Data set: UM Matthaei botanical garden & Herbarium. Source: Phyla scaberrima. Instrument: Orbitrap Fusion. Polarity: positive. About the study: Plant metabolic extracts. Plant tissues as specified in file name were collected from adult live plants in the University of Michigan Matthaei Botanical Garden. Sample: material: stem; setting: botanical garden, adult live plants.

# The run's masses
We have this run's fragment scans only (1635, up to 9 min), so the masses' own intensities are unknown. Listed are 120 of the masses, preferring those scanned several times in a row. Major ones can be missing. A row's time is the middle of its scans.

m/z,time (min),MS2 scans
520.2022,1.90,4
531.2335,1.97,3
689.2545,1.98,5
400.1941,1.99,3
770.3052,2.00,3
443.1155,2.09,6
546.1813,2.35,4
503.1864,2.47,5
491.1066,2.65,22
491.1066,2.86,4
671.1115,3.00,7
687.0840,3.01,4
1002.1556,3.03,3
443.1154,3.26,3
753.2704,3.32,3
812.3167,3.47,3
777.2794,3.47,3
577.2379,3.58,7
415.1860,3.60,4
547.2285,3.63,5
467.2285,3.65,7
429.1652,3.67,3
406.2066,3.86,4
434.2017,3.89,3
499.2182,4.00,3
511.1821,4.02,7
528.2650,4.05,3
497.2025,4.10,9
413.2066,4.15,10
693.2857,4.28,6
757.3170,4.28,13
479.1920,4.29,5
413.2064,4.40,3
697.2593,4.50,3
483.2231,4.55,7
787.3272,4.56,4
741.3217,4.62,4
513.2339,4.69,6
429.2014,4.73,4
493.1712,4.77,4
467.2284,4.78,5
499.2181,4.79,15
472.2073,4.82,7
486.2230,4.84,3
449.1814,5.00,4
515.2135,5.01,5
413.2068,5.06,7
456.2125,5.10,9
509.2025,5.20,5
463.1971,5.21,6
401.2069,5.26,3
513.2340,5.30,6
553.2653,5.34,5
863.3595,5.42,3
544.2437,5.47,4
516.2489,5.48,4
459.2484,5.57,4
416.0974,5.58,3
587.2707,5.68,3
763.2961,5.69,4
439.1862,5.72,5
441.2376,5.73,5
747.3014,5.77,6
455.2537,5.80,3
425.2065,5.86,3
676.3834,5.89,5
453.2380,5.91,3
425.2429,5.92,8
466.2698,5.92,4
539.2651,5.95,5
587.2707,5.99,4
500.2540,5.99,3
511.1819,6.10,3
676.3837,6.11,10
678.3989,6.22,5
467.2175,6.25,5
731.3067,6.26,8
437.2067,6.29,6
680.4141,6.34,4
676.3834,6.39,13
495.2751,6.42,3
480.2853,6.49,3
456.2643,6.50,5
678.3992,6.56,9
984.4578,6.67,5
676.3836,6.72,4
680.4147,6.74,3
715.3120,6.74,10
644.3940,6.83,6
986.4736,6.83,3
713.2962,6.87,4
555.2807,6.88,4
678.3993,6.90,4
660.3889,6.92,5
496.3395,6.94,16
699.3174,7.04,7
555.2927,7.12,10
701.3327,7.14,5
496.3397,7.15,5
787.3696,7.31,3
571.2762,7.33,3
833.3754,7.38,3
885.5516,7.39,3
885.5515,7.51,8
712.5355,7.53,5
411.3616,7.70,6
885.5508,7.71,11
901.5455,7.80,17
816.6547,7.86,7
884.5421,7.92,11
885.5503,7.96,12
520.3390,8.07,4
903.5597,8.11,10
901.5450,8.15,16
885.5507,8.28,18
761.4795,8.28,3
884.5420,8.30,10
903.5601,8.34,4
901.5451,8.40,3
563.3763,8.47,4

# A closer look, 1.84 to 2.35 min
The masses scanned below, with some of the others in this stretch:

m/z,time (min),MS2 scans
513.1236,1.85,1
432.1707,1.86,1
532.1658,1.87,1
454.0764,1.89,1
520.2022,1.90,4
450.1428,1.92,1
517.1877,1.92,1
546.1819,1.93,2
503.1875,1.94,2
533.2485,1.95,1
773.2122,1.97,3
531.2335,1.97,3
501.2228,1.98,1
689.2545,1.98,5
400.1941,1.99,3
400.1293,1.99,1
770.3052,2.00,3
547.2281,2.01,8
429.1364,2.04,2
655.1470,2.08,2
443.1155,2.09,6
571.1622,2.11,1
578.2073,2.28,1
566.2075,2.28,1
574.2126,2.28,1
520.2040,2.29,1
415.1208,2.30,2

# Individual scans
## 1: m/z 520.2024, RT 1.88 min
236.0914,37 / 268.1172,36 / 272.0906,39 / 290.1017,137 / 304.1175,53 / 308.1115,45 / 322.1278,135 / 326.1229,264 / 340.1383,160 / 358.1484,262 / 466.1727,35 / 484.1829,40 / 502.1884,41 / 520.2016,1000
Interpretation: C22H34NO13+; most likely C22H33NO13 as [M+H]+. No structure assigned. (p = 0.90).
Fragment ions:
236.0914 C12H14NO4+
268.1172 C13H18NO5+
272.0906 C15H14NO4+
308.1115 C15H18NO6+
322.1278 C16H20NO6+
326.1229 C15H20NO7+
340.1383 C16H22NO7+
358.1484 C16H24NO8+
520.2016 C22H34NO13+ precursor

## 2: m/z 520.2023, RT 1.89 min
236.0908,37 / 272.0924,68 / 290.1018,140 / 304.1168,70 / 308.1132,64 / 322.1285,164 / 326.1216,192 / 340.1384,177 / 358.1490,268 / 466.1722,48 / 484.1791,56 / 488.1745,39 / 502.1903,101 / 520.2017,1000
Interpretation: C22H34NO13+; most likely C22H33NO13 as [M+H]+. No structure assigned. (p = 0.92).
Fragment ions:
236.0908 C12H14NO4+
308.1132 C15H18NO6+
322.1285 C16H20NO6+
340.1384 C16H22NO7+
358.1490 C16H24NO8+
488.1745 C21H30NO12+ loss of CH4O
502.1903 C22H32NO12+ loss of H2O
520.2017 C22H34NO13+ precursor

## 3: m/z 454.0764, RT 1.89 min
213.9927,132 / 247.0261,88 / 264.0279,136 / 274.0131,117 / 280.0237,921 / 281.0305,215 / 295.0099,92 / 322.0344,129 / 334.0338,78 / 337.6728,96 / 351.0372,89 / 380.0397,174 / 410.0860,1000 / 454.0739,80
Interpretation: Losses from the precursor: CO2 to 410.0860, C5H8O4 to 322.0344, C6H12O6 to 274.0131.

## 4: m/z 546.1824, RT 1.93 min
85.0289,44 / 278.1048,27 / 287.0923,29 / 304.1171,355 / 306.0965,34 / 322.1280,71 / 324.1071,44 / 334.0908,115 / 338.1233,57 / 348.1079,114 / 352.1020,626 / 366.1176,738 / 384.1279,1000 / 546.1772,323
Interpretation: Ion C23H32NO14+; neutral C23H31NO14, RDBE 9; structure open.
Fragment ions:
85.0289 C4H5O2+
304.1171 C16H18NO5+
322.1280 C16H20NO6+
324.1071 C15H18NO7+
334.0908 C16H16NO7+
338.1233 C16H20NO7+
348.1079 C17H18NO7+
352.1020 C16H18NO8+
366.1176 C17H20NO8+
384.1279 C17H22NO9+
546.1772 C23H32NO14+ precursor

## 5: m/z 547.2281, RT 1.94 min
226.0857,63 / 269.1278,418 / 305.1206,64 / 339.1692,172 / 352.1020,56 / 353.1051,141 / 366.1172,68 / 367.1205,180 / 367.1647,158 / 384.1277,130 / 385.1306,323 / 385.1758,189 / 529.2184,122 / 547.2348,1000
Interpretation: Losses from the precursor: H2O to 529.2184, C6H10O5 to 385.1758, C6H12O6 to 367.1647.

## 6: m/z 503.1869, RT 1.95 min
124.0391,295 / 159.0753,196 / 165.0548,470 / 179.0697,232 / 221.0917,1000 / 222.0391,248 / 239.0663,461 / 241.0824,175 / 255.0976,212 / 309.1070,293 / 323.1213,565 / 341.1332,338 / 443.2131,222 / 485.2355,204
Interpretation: C21H31N2O12+; most likely C21H30N2O12 as [M+H]+. No structure assigned. (p = 0.92).
Fragment ions:
124.0391 C6H6NO2+
159.0753 C6H11N2O3+
165.0548 C9H9O3+
179.0697 C10H11O3+
221.0917 C11H13N2O3+
222.0391 C10H8NO5+
239.0663 C10H11N2O5+
241.0824 C10H13N2O5+
255.0976 C11H15N2O5+
309.1070 C14H17N2O6+
341.1332 C15H21N2O7+

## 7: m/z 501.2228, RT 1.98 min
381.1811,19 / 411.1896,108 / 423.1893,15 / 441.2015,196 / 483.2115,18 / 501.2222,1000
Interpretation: C26H33N2O8+; most likely C26H32N2O8 as [M+H]+. No structure assigned. (p = 0.76).
Fragment ions:
381.1811 C22H25N2O4+
441.2015 C24H29N2O6+ loss of C2H4O2
483.2115 C26H31N2O7+ loss of H2O
501.2222 C26H33N2O8+ precursor

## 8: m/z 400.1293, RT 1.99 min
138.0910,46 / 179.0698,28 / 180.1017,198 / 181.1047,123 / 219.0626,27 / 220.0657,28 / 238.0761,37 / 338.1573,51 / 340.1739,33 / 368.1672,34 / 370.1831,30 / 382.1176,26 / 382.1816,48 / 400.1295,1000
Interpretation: Losses from the precursor: H2O to 382.1176, C6H10O5 to 238.0761, C6H12O6 to 220.0657. Low-mass fragments fit 138.0910 C8H12NO+. Ranked ion formulas (unconfirmed): C18H23N3NaO4S+, score 0.08.

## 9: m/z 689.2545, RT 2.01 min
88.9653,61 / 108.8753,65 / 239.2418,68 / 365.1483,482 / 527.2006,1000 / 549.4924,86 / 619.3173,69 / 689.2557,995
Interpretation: Losses from the precursor: C6H10O5 to 527.2006, C12H20O10 to 365.1483. Ranked ion formulas (unconfirmed): C33H41N2O14+, score 0.13.

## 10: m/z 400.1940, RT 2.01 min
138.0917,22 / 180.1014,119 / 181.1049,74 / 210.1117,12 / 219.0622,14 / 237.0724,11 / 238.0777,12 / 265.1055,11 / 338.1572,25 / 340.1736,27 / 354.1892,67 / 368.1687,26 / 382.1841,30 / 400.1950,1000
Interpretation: Losses from the precursor: H2O to 382.1841, CH4O to 368.1687, CH2O2 to 354.1892, C2H4O2 to 340.1736.

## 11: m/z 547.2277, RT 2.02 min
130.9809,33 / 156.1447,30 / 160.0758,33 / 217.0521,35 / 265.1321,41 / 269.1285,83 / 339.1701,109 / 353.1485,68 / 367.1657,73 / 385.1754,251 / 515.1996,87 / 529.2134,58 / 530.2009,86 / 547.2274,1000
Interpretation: C27H35N2O10+; most likely C27H34N2O10 as [M+H]+. No structure assigned. (p = 0.85).
Fragment ions:
160.0758 C10H10NO+
269.1285 C16H17N2O2+
339.1701 C20H23N2O3+
353.1485 C20H21N2O4+
367.1657 C21H23N2O4+
385.1754 C21H25N2O5+
530.2009 C27H32NO10+ loss of NH3
547.2274 C27H35N2O10+ precursor

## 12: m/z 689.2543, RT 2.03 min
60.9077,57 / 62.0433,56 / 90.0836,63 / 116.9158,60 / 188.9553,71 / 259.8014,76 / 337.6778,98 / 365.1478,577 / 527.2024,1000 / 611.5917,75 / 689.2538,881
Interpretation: Losses from the precursor: C6H10O5 to 527.2024, C12H20O10 to 365.1478.

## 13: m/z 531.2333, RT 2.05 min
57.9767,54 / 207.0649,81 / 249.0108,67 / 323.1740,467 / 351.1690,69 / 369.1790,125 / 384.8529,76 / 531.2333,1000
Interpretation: Best ion formula, uncertain: C27H35N2O9+. (p = 0.83).
Fragment ions:
207.0649 C11H11O4+
249.0108 C7H7NO9+•
323.1740 C20H23N2O2+
351.1690 C21H23N2O3+
531.2333 C27H35N2O9+ precursor

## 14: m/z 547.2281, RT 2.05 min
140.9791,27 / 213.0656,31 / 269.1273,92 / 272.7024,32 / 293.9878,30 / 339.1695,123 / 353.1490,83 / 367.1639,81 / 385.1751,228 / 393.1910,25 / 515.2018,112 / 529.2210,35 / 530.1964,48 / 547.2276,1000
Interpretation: C27H35N2O10+; most likely C27H34N2O10 as [M+H]+. No structure assigned. (p = 0.84).
Fragment ions:
213.0656 C12H9N2O2+
269.1273 C16H17N2O2+
339.1695 C20H23N2O3+
353.1490 C20H21N2O4+
367.1639 C21H23N2O4+
385.1751 C21H25N2O5+
393.1910 C21H29O7+
515.2018 C26H31N2O9+ loss of CH4O
547.2276 C27H35N2O10+ precursor

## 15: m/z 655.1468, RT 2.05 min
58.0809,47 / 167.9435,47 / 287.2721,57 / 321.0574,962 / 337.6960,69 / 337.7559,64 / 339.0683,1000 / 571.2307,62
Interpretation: Best ion formula, uncertain: C26H32NaO18+. (p = 0.83). Class: Benzene and substituted derivatives.
Fragment ions:
321.0574 C13H14NaO8+
339.0683 C13H16NaO9+

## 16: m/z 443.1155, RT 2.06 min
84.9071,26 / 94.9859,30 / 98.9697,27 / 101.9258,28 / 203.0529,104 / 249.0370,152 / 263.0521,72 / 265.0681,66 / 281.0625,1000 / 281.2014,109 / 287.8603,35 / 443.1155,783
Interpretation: C17H24NaO12+; most likely C17H24O12 as [M+Na]+. No structure assigned. (p = 0.99). Class: Prenol lipids.
Fragment ions:
203.0529 C6H12NaO6+
249.0370 C10H10NaO6+
263.0521 C11H12NaO6+
265.0681 C11H14NaO6+
281.0625 C11H14NaO7+
443.1155 C17H24NaO12+ precursor

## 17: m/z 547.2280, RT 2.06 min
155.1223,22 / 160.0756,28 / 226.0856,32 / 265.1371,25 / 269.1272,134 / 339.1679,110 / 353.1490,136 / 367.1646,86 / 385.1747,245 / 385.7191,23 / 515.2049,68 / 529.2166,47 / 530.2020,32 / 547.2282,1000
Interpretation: C27H35N2O10+; most likely C27H34N2O10 as [M+H]+. No structure assigned. (p = 0.86).
Fragment ions:
160.0756 C10H10NO+
226.0856 C14H12NO2+
269.1272 C16H17N2O2+
339.1679 C17H25NO6+•
353.1490 C20H21N2O4+
367.1646 C21H23N2O4+
385.1747 C21H25N2O5+
529.2166 C27H33N2O9+ loss of H2O
530.2020 C27H32NO10+ loss of NH3
547.2282 C27H35N2O10+ precursor

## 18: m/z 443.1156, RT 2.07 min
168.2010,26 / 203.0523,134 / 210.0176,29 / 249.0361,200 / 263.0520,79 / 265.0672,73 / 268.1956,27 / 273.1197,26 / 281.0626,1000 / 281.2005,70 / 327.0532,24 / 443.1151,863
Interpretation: C17H24NaO12+; most likely C17H24O12 as [M+Na]+. No structure assigned. (p = 0.99). Class: Prenol lipids.
Fragment ions:
203.0523 C6H12NaO6+
249.0361 C10H10NaO6+
263.0520 C11H12NaO6+
265.0672 C11H14NaO6+
281.0626 C11H14NaO7+
443.1151 C17H24NaO12+ precursor

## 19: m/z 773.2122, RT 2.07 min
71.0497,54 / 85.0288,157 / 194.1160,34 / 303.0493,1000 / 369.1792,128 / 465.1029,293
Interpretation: C33H41O21+; most likely C33H40O21 as [M+H]+. No structure assigned. (p = 1.00). Class: Flavonoids.
Fragment ions:
71.0497 C4H7O+
85.0288 C4H5O2+
303.0493 C15H11O7+
465.1029 C21H21O12+
Candidates for C33H40O21 [M+H]+, with the chance of each:
CC1OC(OC2C(Oc3c(-c4ccc(O)c(O)c4)oc4cc(OC5OC(CO)C(O)C(O)C5O)cc(O)c4c3=O)OC(CO)C(O)C2O)C(O)C(O)C1O (0.08)
CC1OC(OCC2OC(Oc3c(-c4ccc(O)cc4)oc4cc(O)c(OC5OC(CO)C(O)C(O)C5O)c(O)c4c3=O)C(O)C(O)C2O)C(O)C(O)C1O (0.04)
CC1OC(OCC2OC(Oc3cc(O)c4c(=O)c(OC5OC(CO)C(O)C(O)C5O)c(-c5ccc(O)c(O)c5)oc4c3)C(O)C(O)C2O)C(O)C(O)C1O (0.03)
none of these (0.85)

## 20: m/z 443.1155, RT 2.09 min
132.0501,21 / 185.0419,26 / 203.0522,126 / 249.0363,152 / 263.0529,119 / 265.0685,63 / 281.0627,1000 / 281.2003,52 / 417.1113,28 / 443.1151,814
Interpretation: C17H24NaO12+; most likely C17H24O12 as [M+Na]+. No structure assigned. (p = 1.00). Class: Prenol lipids.
Fragment ions:
203.0522 C6H12NaO6+
249.0363 C10H10NaO6+
263.0529 C11H12NaO6+
265.0685 C11H14NaO6+
281.0627 C11H14NaO7+
443.1151 C17H24NaO12+ precursor

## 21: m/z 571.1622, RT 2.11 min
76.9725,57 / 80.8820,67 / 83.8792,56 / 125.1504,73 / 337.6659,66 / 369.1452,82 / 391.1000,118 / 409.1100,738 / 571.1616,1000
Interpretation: C23H32NaO15+; most likely C23H32O15 as [M+Na]+. No structure assigned. (p = 0.73).
Fragment ions:
391.1000 C17H20NaO9+
409.1100 C17H22NaO10+
571.1616 C23H32NaO15+ precursor
Candidates for C23H32O15 [M+Na]+, with the chance of each:
Sibiricose A6, COc1cc(C=CC(=O)OC2C(O)C(CO)OC2(CO)OC2OC(CO)C(O)C(O)C2O)cc(OC)c1O (0.14)
none of these (0.86)

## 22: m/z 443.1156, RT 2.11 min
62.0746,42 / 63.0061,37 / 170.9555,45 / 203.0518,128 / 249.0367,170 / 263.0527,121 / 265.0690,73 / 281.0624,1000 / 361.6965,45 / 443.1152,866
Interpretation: C17H24NaO12+; most likely C17H24O12 as [M+Na]+. No structure assigned. (p = 0.99). Class: Prenol lipids.
Fragment ions:
203.0518 C6H12NaO6+
249.0367 C10H10NaO6+
263.0527 C11H12NaO6+
281.0624 C11H14NaO7+
443.1152 C17H24NaO12+ precursor

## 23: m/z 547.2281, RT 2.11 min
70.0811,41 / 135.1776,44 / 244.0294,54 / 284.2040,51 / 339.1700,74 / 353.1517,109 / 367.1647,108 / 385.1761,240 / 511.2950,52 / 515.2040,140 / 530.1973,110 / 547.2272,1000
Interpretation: Ion formula C27H35N2O10+; adduct and structure open. This scan alone may not settle the call.

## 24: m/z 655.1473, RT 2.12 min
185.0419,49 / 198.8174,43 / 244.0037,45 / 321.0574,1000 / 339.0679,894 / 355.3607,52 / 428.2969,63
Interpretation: Best ion formula, uncertain: C26H32NaO18+. (p = 0.89). Class: Benzene and substituted derivatives.
Fragment ions:
185.0419 C6H10NaO5+
321.0574 C13H14NaO8+
339.0679 C13H16NaO9+

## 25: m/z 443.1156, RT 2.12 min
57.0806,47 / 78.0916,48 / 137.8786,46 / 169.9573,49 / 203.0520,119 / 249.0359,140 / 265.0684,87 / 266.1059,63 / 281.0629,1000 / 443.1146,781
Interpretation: C17H24NaO12+; most likely C17H24O12 as [M+Na]+. No structure assigned. (p = 0.98). Class: Prenol lipids.
Fragment ions:
203.0520 C6H12NaO6+
249.0359 C10H10NaO6+
265.0684 C11H14NaO6+
281.0629 C11H14NaO7+
443.1146 C17H24NaO12+ precursor

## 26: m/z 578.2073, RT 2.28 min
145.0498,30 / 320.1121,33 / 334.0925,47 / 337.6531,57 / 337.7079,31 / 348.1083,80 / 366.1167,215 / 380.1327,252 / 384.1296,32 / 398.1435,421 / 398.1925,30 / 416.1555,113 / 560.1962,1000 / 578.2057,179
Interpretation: Best ion formula, uncertain: C24H36NO15+. (p = 0.51).
Fragment ions:
380.1327 C18H22NO8+
398.1435 C18H24NO9+
416.1555 C18H26NO10+
560.1962 C24H34NO14+ loss of H2O
578.2057 C24H36NO15+ precursor

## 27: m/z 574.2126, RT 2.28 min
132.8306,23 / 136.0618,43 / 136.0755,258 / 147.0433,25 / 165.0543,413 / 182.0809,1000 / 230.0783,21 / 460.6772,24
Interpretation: Best ion formula, uncertain: C25H36NO14+. (p = 0.78).
Fragment ions:
136.0755 C8H10NO+
165.0543 C9H9O3+
182.0809 C9H12NO3+

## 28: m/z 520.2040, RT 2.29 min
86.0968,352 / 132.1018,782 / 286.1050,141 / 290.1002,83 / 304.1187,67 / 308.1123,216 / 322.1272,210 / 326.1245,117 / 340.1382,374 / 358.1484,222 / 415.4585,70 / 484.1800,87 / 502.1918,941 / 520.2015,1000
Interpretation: Low-mass fragments fit 132.1018 C6H14NO2+.

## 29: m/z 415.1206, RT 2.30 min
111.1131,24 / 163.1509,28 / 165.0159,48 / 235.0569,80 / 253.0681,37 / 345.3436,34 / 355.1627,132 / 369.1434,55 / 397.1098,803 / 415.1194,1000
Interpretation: C16H24NaO11+; most likely C16H24O11 as [M+Na]+. No structure assigned. (p = 0.98).
Fragment ions:
165.0159 C6H6NaO4+
235.0569 C10H12NaO5+
253.0681 C10H14NaO6+
397.1098 C16H22NaO10+ loss of H2O
415.1194 C16H24NaO11+ precursor

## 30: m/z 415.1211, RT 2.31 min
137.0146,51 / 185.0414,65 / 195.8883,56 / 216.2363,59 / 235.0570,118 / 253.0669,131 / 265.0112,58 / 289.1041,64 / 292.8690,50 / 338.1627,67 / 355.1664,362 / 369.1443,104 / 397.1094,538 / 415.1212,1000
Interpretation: C16H24NaO11+; most likely C16H24O11 as [M+Na]+. No structure assigned. This scan alone may not settle the call. (p = 0.92).
Fragment ions:
185.0414 C6H10NaO5+
235.0570 C10H12NaO5+
253.0669 C10H14NaO6+
289.1041 C14H18NaO5+
397.1094 C16H22NaO10+ loss of H2O
415.1212 C16H24NaO11+ precursor

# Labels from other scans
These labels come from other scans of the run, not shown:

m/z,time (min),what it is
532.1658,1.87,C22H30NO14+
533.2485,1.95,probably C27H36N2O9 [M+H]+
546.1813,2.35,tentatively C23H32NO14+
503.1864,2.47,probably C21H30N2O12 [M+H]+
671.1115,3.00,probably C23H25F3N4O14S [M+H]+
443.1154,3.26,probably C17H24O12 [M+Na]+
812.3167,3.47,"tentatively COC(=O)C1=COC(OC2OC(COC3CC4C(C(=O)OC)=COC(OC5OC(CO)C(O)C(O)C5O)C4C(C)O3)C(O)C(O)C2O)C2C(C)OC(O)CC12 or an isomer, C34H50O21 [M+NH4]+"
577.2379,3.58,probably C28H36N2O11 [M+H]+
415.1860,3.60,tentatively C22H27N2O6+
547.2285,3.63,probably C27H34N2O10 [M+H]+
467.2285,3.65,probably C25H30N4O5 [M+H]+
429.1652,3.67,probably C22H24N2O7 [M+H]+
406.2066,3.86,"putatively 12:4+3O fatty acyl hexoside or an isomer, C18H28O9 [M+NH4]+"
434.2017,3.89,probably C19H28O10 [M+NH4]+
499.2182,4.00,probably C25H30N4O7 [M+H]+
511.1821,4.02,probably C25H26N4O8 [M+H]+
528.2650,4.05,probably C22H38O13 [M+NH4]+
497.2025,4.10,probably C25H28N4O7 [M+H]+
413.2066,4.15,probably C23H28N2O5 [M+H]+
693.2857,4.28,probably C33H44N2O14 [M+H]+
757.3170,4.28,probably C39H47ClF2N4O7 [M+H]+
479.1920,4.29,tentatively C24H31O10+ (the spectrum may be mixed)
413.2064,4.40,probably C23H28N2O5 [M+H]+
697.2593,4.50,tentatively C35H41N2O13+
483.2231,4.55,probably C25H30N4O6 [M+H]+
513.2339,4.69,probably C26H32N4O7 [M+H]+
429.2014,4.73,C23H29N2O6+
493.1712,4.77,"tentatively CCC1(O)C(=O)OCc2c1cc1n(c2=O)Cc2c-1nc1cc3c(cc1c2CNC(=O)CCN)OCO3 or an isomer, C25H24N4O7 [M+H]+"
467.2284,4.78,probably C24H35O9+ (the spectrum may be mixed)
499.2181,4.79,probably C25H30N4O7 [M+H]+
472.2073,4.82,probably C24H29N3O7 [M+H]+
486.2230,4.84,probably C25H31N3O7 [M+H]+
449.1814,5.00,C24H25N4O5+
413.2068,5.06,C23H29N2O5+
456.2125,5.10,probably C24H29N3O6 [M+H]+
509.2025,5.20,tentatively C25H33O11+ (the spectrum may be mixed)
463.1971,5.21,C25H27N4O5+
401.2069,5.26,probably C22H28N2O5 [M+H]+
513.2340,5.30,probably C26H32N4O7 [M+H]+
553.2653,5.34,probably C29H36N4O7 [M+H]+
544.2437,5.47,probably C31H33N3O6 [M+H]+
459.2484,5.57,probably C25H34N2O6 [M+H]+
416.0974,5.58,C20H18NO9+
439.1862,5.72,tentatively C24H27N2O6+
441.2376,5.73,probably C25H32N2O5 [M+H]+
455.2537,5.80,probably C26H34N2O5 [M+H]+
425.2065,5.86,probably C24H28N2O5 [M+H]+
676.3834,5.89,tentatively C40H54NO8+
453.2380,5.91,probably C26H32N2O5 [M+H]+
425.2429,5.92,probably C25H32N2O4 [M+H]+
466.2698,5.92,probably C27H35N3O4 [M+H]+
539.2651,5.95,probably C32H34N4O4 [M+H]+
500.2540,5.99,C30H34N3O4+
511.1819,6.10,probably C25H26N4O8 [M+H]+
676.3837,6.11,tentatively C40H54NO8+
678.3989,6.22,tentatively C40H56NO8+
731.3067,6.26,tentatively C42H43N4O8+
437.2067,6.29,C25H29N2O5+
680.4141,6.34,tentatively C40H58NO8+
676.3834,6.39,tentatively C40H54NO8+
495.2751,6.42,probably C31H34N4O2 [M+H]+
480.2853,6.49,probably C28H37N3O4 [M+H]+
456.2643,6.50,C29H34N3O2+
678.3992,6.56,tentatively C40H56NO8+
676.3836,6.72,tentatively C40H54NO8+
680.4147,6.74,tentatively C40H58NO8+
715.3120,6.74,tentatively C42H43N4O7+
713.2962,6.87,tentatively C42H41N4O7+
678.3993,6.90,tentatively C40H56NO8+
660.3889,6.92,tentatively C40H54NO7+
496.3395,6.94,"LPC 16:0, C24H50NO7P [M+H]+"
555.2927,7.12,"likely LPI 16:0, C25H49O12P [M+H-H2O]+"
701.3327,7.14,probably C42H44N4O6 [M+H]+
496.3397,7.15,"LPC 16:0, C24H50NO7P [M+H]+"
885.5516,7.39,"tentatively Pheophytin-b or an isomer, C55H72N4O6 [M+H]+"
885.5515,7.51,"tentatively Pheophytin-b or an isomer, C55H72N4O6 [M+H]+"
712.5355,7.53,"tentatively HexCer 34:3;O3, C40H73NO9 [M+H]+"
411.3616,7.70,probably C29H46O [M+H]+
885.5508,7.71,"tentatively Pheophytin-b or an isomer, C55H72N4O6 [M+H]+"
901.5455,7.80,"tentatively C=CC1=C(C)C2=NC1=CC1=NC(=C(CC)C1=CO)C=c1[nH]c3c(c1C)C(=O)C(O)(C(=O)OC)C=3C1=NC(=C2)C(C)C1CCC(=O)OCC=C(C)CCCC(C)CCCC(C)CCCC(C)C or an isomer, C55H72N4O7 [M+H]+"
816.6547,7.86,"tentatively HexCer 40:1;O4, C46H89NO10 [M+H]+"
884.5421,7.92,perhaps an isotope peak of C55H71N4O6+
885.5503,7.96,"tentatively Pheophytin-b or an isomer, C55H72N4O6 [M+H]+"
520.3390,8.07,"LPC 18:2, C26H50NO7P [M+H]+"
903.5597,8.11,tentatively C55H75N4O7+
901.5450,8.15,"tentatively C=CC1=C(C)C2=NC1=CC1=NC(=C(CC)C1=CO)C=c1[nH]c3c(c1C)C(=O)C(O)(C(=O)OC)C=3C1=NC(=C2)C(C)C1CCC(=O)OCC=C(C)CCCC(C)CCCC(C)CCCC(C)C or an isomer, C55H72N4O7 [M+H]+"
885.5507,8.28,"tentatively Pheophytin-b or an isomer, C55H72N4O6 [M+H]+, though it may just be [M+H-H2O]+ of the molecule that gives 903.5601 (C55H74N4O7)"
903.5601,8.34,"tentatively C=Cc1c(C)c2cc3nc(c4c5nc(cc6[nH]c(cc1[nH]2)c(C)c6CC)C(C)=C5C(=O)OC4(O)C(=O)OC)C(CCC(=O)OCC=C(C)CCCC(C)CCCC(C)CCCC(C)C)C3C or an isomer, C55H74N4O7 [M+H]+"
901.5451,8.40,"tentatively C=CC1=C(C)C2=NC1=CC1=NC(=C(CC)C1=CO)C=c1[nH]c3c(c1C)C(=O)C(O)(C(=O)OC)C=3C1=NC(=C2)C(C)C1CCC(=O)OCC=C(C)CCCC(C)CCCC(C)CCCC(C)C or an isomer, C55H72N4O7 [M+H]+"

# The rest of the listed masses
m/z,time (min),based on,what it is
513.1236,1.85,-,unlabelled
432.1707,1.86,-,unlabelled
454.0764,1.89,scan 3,unlabelled
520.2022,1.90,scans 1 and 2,probably C22H33NO13 [M+H]+
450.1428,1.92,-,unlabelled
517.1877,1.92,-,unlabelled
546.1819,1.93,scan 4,C23H32NO14+
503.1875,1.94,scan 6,probably C21H30N2O12 [M+H]+
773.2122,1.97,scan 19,probably C33H40O21 [M+H]+
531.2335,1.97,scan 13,tentatively C27H35N2O9+
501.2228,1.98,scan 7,probably C26H32N2O8 [M+H]+
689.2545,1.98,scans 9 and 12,unlabelled
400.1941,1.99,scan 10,unlabelled
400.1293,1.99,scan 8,unlabelled
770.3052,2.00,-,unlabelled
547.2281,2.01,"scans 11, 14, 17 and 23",probably C27H34N2O10 [M+H]+
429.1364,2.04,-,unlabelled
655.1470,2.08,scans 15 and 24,tentatively C26H32NaO18+
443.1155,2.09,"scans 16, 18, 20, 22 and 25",probably C17H24O12 [M+Na]+
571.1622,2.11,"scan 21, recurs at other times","probably C23H32O15 [M+Na]+ (perhaps background, or a peak's tail)"
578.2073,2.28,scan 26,tentatively C24H36NO15+
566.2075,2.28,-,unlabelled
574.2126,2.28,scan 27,tentatively C25H36NO14+
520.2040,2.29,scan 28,unlabelled
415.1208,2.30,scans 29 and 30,probably C16H24O11 [M+Na]+
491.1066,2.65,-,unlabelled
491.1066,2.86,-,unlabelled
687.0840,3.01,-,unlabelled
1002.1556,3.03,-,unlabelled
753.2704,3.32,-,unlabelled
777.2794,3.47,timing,probably [M+H-H2O]+ of the molecule that gives 812.3167 (C34H50O21)
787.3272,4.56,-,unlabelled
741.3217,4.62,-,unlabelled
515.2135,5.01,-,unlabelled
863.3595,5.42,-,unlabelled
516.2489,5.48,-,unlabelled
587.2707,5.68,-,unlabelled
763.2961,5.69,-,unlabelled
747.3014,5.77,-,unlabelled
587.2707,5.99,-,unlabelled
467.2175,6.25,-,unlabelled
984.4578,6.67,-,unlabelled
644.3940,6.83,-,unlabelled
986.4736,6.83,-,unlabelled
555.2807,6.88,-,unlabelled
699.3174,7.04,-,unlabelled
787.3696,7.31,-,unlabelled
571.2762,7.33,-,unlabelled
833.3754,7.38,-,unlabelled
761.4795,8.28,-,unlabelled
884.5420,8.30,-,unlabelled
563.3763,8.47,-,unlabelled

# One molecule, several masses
- At 3.47 min, 2 masses probably come from one molecule, tentatively COC(=O)C1=COC(OC2OC(COC3CC4C(C(=O)OC)=COC(OC5OC(CO)C(O)C(O)C5O)C4C(C)O3)C(O)C(O)C2O)C2C(C)OC(O)CC12 or an isomer (C34H50O21): 812.3167 [M+NH4]+ and 777.2794 [M+H-H2O]+.